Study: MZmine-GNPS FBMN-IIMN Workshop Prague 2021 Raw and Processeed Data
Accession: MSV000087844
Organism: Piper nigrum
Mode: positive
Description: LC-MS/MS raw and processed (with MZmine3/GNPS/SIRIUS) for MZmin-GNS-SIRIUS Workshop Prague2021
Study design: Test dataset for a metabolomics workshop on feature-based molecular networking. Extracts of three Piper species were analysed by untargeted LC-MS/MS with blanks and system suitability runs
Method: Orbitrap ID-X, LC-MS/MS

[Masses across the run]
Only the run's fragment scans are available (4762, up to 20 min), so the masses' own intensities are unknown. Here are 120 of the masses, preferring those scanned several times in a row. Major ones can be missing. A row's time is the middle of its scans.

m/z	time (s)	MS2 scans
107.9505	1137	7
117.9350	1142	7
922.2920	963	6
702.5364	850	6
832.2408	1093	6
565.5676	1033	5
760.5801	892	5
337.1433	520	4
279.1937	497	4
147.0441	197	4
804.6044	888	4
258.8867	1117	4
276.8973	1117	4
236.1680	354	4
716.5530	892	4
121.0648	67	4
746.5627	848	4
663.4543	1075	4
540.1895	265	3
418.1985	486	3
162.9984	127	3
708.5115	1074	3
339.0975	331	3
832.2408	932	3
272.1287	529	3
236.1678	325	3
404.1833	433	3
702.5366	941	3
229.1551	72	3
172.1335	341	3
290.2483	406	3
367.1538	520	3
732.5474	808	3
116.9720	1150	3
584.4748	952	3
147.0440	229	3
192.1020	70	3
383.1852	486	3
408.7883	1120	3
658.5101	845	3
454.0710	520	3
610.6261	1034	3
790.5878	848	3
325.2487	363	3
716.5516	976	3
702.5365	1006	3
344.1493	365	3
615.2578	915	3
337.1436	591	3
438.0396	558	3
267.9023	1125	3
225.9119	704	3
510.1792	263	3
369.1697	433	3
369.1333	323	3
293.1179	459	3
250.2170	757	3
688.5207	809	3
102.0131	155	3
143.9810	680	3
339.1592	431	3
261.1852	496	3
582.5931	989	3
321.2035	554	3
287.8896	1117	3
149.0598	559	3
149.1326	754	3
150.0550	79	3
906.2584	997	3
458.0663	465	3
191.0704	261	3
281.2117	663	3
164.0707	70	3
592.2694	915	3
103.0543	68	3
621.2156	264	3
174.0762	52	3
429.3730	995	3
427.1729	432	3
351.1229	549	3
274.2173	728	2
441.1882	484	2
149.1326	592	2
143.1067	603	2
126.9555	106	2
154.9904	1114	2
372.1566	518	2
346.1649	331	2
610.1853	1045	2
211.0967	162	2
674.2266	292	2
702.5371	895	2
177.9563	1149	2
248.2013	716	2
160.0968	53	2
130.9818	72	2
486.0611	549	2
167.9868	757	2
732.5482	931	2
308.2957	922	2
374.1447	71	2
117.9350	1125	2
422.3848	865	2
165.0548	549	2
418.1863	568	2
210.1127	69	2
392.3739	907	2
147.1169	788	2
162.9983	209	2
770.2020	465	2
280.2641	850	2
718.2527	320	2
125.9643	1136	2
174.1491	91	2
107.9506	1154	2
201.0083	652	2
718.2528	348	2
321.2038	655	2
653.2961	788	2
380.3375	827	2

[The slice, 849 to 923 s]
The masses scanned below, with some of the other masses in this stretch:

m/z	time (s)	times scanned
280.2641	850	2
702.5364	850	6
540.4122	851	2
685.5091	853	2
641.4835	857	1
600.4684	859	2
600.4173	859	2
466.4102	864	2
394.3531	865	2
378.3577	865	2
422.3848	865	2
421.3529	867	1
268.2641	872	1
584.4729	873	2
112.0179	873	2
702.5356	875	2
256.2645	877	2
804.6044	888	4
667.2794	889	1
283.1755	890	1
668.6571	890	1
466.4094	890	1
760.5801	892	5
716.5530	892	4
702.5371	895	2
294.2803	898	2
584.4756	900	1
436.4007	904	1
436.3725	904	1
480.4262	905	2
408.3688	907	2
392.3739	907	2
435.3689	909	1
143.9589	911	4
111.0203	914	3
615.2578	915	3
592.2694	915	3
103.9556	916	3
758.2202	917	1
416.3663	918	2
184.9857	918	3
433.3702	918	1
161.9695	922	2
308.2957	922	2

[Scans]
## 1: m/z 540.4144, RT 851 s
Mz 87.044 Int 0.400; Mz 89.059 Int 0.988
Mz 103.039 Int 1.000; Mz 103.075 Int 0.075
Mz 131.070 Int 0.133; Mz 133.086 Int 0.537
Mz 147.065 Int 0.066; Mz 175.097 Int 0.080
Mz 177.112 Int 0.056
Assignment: Fragments with one fitting formula: 147.065 C6H11O4+, 133.086 C6H13O3+, 131.070 C6H11O3+, 103.075 C5H11O2+, 103.039 C4H7O3+, 89.059 C4H9O2+, 87.044 C4H7O2+.

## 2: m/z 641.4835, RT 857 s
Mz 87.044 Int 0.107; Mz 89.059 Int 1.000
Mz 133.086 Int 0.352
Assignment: The ion is C33H69O11+.
Peak formulas, by exact mass:
  m/z 87.044 C4H7O2+
  m/z 89.059 C4H9O2+
  m/z 133.086 C6H13O3+

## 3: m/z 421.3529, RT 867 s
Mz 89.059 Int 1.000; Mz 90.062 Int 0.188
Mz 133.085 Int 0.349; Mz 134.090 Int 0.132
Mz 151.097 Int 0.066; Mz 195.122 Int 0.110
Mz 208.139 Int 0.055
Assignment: Likely formula C23H48O6 ([M+H]+, ion C23H49O6+).
Peak formulas, by exact mass:
  m/z 151.097 C6H15O4+
  m/z 195.122 C8H19O5+
Possible structures for C23H48O6 [M+H]+ (probability):
  0.16 2-[2-[2-[2-(2-tridecoxyethoxy)ethoxy]ethoxy]ethoxy]ethanol, CCCCCCCCCCCCCOCCOCCOCCOCCOCCO
  0.08 CCCCCCCCCCCC(C)OCCOCCOCCOCCOCCO (in silico)
  0.76 none of these

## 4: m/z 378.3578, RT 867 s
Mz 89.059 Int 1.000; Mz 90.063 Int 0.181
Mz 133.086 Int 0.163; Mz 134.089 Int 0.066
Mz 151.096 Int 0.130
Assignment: Likely formula C21H44O4 ([M+NH4]+, ion C21H48NO4+). Class: Organooxygen compounds.
Peak formulas, by exact mass:
  m/z 151.096 C6H15O4+
Possible structures for C21H44O4 [M+NH4]+ (probability):
  0.48 2-[2-(2-pentadecoxyethoxy)ethoxy]ethanol, CCCCCCCCCCCCCCCOCCOCCOCCO
  0.52 none of these

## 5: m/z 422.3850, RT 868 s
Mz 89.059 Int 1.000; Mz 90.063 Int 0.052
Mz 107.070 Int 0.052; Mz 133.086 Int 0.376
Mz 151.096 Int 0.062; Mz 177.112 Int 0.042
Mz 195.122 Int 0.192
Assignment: Likely formula C23H48O5 ([M+NH4]+, ion C23H52NO5+).
Peak formulas, by exact mass:
  m/z 107.070 C4H11O3+
  m/z 151.096 C6H15O4+
  m/z 195.122 C8H19O5+
Possible structures for C23H48O5 [M+NH4]+ (probability):
  0.48 2-[2-[2-(2-pentadecoxyethoxy)ethoxy]ethoxy]ethanol, CCCCCCCCCCCCCCCOCCOCCOCCOCCO
  0.52 none of these

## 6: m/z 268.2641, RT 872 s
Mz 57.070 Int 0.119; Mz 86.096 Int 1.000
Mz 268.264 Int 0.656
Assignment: The ion is C17H34NO+.
Peak formulas, by exact mass:
  m/z 57.070 C4H9+
  m/z 86.096 C5H12N+
  m/z 268.264 C17H34NO+ precursor

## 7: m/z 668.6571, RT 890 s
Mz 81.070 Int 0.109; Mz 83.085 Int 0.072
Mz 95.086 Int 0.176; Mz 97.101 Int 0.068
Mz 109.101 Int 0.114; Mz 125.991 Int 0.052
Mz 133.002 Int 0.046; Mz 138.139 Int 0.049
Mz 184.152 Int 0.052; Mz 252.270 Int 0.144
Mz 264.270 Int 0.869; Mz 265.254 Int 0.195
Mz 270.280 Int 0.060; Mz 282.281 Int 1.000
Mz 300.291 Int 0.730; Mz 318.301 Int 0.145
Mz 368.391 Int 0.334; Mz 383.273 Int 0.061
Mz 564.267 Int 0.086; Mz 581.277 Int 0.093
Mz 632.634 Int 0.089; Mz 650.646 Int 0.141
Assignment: Losses from the precursor: H2O to 650.646. Fragments with one fitting formula: 109.101 C8H13+, 97.101 C7H13+, 95.086 C7H11+, 83.085 C6H11+, 81.070 C6H9+.

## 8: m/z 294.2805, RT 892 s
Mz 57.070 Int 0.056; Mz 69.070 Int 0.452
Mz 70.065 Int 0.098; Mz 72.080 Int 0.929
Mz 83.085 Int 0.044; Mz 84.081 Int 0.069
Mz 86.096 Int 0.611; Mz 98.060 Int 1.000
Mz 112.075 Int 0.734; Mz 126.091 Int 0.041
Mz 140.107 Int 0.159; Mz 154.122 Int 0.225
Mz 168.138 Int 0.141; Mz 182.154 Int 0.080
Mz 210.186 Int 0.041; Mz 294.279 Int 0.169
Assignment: Tentatively the lipid FA 15:1 amide of pyrrolidine (C19H35NO, [M+H]+).
Peak formulas, by exact mass:
  m/z 57.070 C4H9+
  m/z 69.070 C5H9+
  m/z 70.065 C4H8N+
  m/z 72.080 C4H10N+
  m/z 83.085 C6H11+
  m/z 84.081 C5H10N+
  m/z 86.096 C5H12N+
  m/z 98.060 C5H8NO+
  m/z 112.075 C6H10NO+
  m/z 126.091 C7H12NO+
  m/z 140.107 C8H14NO+
  m/z 154.122 C9H16NO+
  m/z 168.138 C10H18NO+
  m/z 182.154 C11H20NO+
  m/z 210.186 C13H24NO+ (C6H12 lost)
  m/z 294.279 C19H36NO+ precursor

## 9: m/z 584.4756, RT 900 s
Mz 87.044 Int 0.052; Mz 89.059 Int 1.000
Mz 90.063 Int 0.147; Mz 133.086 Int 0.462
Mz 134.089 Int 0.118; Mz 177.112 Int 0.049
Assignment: Tentatively CCCCCCCCCCCCCCOCCOCCOCCOCCOCCOCCOCCOCCO or a related isomer (C30H62O9, [M+NH4]+). Class: Organooxygen compounds.
Peak formulas, by exact mass:
  m/z 87.044 C4H7O2+
  m/z 89.059 C4H9O2+
  m/z 133.086 C6H13O3+
  m/z 177.112 C8H17O4+
Possible structures for C30H62O9 [M+NH4]+ (probability):
  0.47 CCCCCCCCCCCCCCOCCOCCOCCOCCOCCOCCOCCOCCO
  0.53 none of these

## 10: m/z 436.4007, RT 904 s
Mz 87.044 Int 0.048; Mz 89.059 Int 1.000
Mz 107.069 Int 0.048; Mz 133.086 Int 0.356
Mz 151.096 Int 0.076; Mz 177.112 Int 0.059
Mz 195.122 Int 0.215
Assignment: Likely formula C24H50O5 ([M+NH4]+, ion C24H54NO5+). Class: Organooxygen compounds.
Peak formulas, by exact mass:
  m/z 87.044 C4H7O2+
  m/z 107.069 C4H11O3+
  m/z 151.096 C6H15O4+
  m/z 195.122 C8H19O5+
Possible structures for C24H50O5 [M+NH4]+ (probability):
  0.51 2-[2-[2-(2-hexadecoxyethoxy)ethoxy]ethoxy]ethanol, CCCCCCCCCCCCCCCCOCCOCCOCCOCCO
  0.49 none of these

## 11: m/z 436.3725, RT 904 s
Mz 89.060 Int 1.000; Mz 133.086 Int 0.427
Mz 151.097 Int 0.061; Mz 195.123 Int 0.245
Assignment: Best ion formula, uncertain: C24H51O6+. The selected precursor is its M+1 isotope peak.

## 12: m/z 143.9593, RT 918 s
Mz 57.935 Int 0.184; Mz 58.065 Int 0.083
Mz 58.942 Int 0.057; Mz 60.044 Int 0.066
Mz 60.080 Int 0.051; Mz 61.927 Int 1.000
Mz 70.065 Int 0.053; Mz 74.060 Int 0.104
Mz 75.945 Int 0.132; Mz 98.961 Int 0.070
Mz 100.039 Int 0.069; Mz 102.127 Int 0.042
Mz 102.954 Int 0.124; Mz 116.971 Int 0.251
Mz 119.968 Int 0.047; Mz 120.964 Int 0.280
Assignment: Likely inorganic or metal-containing ion.

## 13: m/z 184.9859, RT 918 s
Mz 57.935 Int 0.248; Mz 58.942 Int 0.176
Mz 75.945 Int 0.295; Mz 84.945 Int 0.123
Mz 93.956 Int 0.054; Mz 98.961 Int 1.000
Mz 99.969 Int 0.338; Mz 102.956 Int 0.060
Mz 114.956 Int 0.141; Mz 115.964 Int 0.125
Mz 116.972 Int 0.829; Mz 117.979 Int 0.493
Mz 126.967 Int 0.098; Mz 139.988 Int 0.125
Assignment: Likely inorganic or metal-containing ion.

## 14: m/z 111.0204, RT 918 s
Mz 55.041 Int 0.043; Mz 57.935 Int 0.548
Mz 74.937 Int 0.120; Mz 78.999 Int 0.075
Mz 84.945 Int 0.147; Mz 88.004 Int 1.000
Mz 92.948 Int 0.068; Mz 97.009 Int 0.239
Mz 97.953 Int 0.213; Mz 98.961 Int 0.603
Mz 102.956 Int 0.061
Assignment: Likely inorganic or metal-containing ion.

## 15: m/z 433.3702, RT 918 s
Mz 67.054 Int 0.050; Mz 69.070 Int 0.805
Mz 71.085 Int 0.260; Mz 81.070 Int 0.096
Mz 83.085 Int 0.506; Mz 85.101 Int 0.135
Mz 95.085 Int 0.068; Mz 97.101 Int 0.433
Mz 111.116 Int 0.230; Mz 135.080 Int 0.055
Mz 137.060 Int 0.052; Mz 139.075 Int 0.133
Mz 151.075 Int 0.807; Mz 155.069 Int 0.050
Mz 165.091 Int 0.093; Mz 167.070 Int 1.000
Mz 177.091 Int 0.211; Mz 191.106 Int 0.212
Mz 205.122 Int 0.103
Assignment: The ion is C28H49O3+. Class: Prenol lipids.
Peak formulas, by exact mass:
  m/z 67.054 C5H7+
  m/z 69.070 C5H9+
  m/z 71.085 C5H11+
  m/z 81.070 C6H9+
  m/z 83.085 C6H11+
  m/z 85.101 C6H13+
  m/z 95.085 C7H11+
  m/z 97.101 C7H13+
  m/z 111.116 C8H15+
  m/z 135.080 C9H11O+
  m/z 137.060 C8H9O2+
  m/z 139.075 C8H11O2+
  m/z 151.075 C9H11O2+
  m/z 155.069 C8H11O3+
  m/z 165.091 C10H13O2+
  m/z 167.070 C9H11O3+
  m/z 177.091 C11H13O2+
  m/z 191.106 C12H15O2+
  m/z 205.122 C13H17O2+
Possible structures for C28H48O3 [M+H]+ (probability):
  0.24 Cc1c(C)c2c(c(O)c1O)CCC(C)(CCCC(C)CCCC(C)CCCC(C)C)O2
  0.12 CC1=C(C)C2(O)OC(C)(CCCC(C)CCCC(C)CCCC(C)C)CCC2=CC1=O
  0.09 Cc1cc(O)c(CO)c2c1OC(C)(CCCC(C)CCCC(C)CCCC(C)C)CC2
  0.04 beta-Tocopheryl quinone, CC1=CC(=O)C(C)=C(CCC(C)(O)CCCC(C)CCCC(C)CCCC(C)C)C1=O
  0.03 COc1cc2c(c(C)c1O)OC(C)(CCCC(C)CCCC(C)CCCC(C)C)CC2
  0.48 none of these

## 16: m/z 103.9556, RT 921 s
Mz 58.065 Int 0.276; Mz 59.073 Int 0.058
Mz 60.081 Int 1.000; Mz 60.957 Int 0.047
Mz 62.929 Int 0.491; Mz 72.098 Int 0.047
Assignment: No confident match or formula.

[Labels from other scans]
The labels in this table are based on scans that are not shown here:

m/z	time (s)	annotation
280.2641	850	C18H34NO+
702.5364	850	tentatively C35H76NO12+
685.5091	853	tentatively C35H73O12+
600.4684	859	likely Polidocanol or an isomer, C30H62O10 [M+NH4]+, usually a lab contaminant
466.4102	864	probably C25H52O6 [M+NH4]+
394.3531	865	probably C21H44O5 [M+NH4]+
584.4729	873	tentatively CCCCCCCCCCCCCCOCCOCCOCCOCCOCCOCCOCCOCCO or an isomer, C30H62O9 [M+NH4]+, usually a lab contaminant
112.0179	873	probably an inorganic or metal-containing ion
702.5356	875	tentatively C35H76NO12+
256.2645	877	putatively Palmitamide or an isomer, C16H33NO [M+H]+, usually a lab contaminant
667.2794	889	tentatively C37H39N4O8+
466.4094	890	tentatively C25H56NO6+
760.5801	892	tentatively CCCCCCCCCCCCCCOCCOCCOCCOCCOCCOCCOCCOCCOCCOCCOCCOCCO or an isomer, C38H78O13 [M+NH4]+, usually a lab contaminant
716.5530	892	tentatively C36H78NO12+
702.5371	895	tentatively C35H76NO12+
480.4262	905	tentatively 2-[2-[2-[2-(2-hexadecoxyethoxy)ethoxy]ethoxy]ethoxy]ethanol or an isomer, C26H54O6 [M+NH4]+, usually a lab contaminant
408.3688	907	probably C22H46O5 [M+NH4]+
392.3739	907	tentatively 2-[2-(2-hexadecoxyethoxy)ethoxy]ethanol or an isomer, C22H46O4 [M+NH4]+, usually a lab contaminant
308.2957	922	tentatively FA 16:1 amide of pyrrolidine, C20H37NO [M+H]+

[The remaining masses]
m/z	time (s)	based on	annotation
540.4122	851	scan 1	no label
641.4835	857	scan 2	C33H69O11+
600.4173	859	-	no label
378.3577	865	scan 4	probably C21H44O4 [M+NH4]+
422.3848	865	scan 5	probably C23H48O5 [M+NH4]+
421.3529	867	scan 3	probably C23H48O6 [M+H]+
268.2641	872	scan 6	C17H34NO+
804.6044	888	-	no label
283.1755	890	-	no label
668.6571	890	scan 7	no label
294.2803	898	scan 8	tentatively FA 15:1 amide of pyrrolidine, C19H35NO [M+H]+
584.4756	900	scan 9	tentatively CCCCCCCCCCCCCCOCCOCCOCCOCCOCCOCCOCCOCCO or an isomer, C30H62O9 [M+NH4]+, usually a lab contaminant
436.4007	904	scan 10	probably C24H50O5 [M+NH4]+
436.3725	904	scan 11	perhaps an isotope peak of C24H51O6+
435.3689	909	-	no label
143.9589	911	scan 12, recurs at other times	probably an inorganic or metal-containing ion (perhaps background, or a peak's tail)
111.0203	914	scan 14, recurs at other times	probably an inorganic or metal-containing ion (perhaps background, or a peak's tail)
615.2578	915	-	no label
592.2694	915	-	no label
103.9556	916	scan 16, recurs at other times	no label (perhaps background, or a peak's tail)
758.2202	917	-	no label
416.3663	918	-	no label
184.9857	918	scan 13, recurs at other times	probably an inorganic or metal-containing ion (perhaps background, or a peak's tail)
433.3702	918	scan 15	C28H49O3+
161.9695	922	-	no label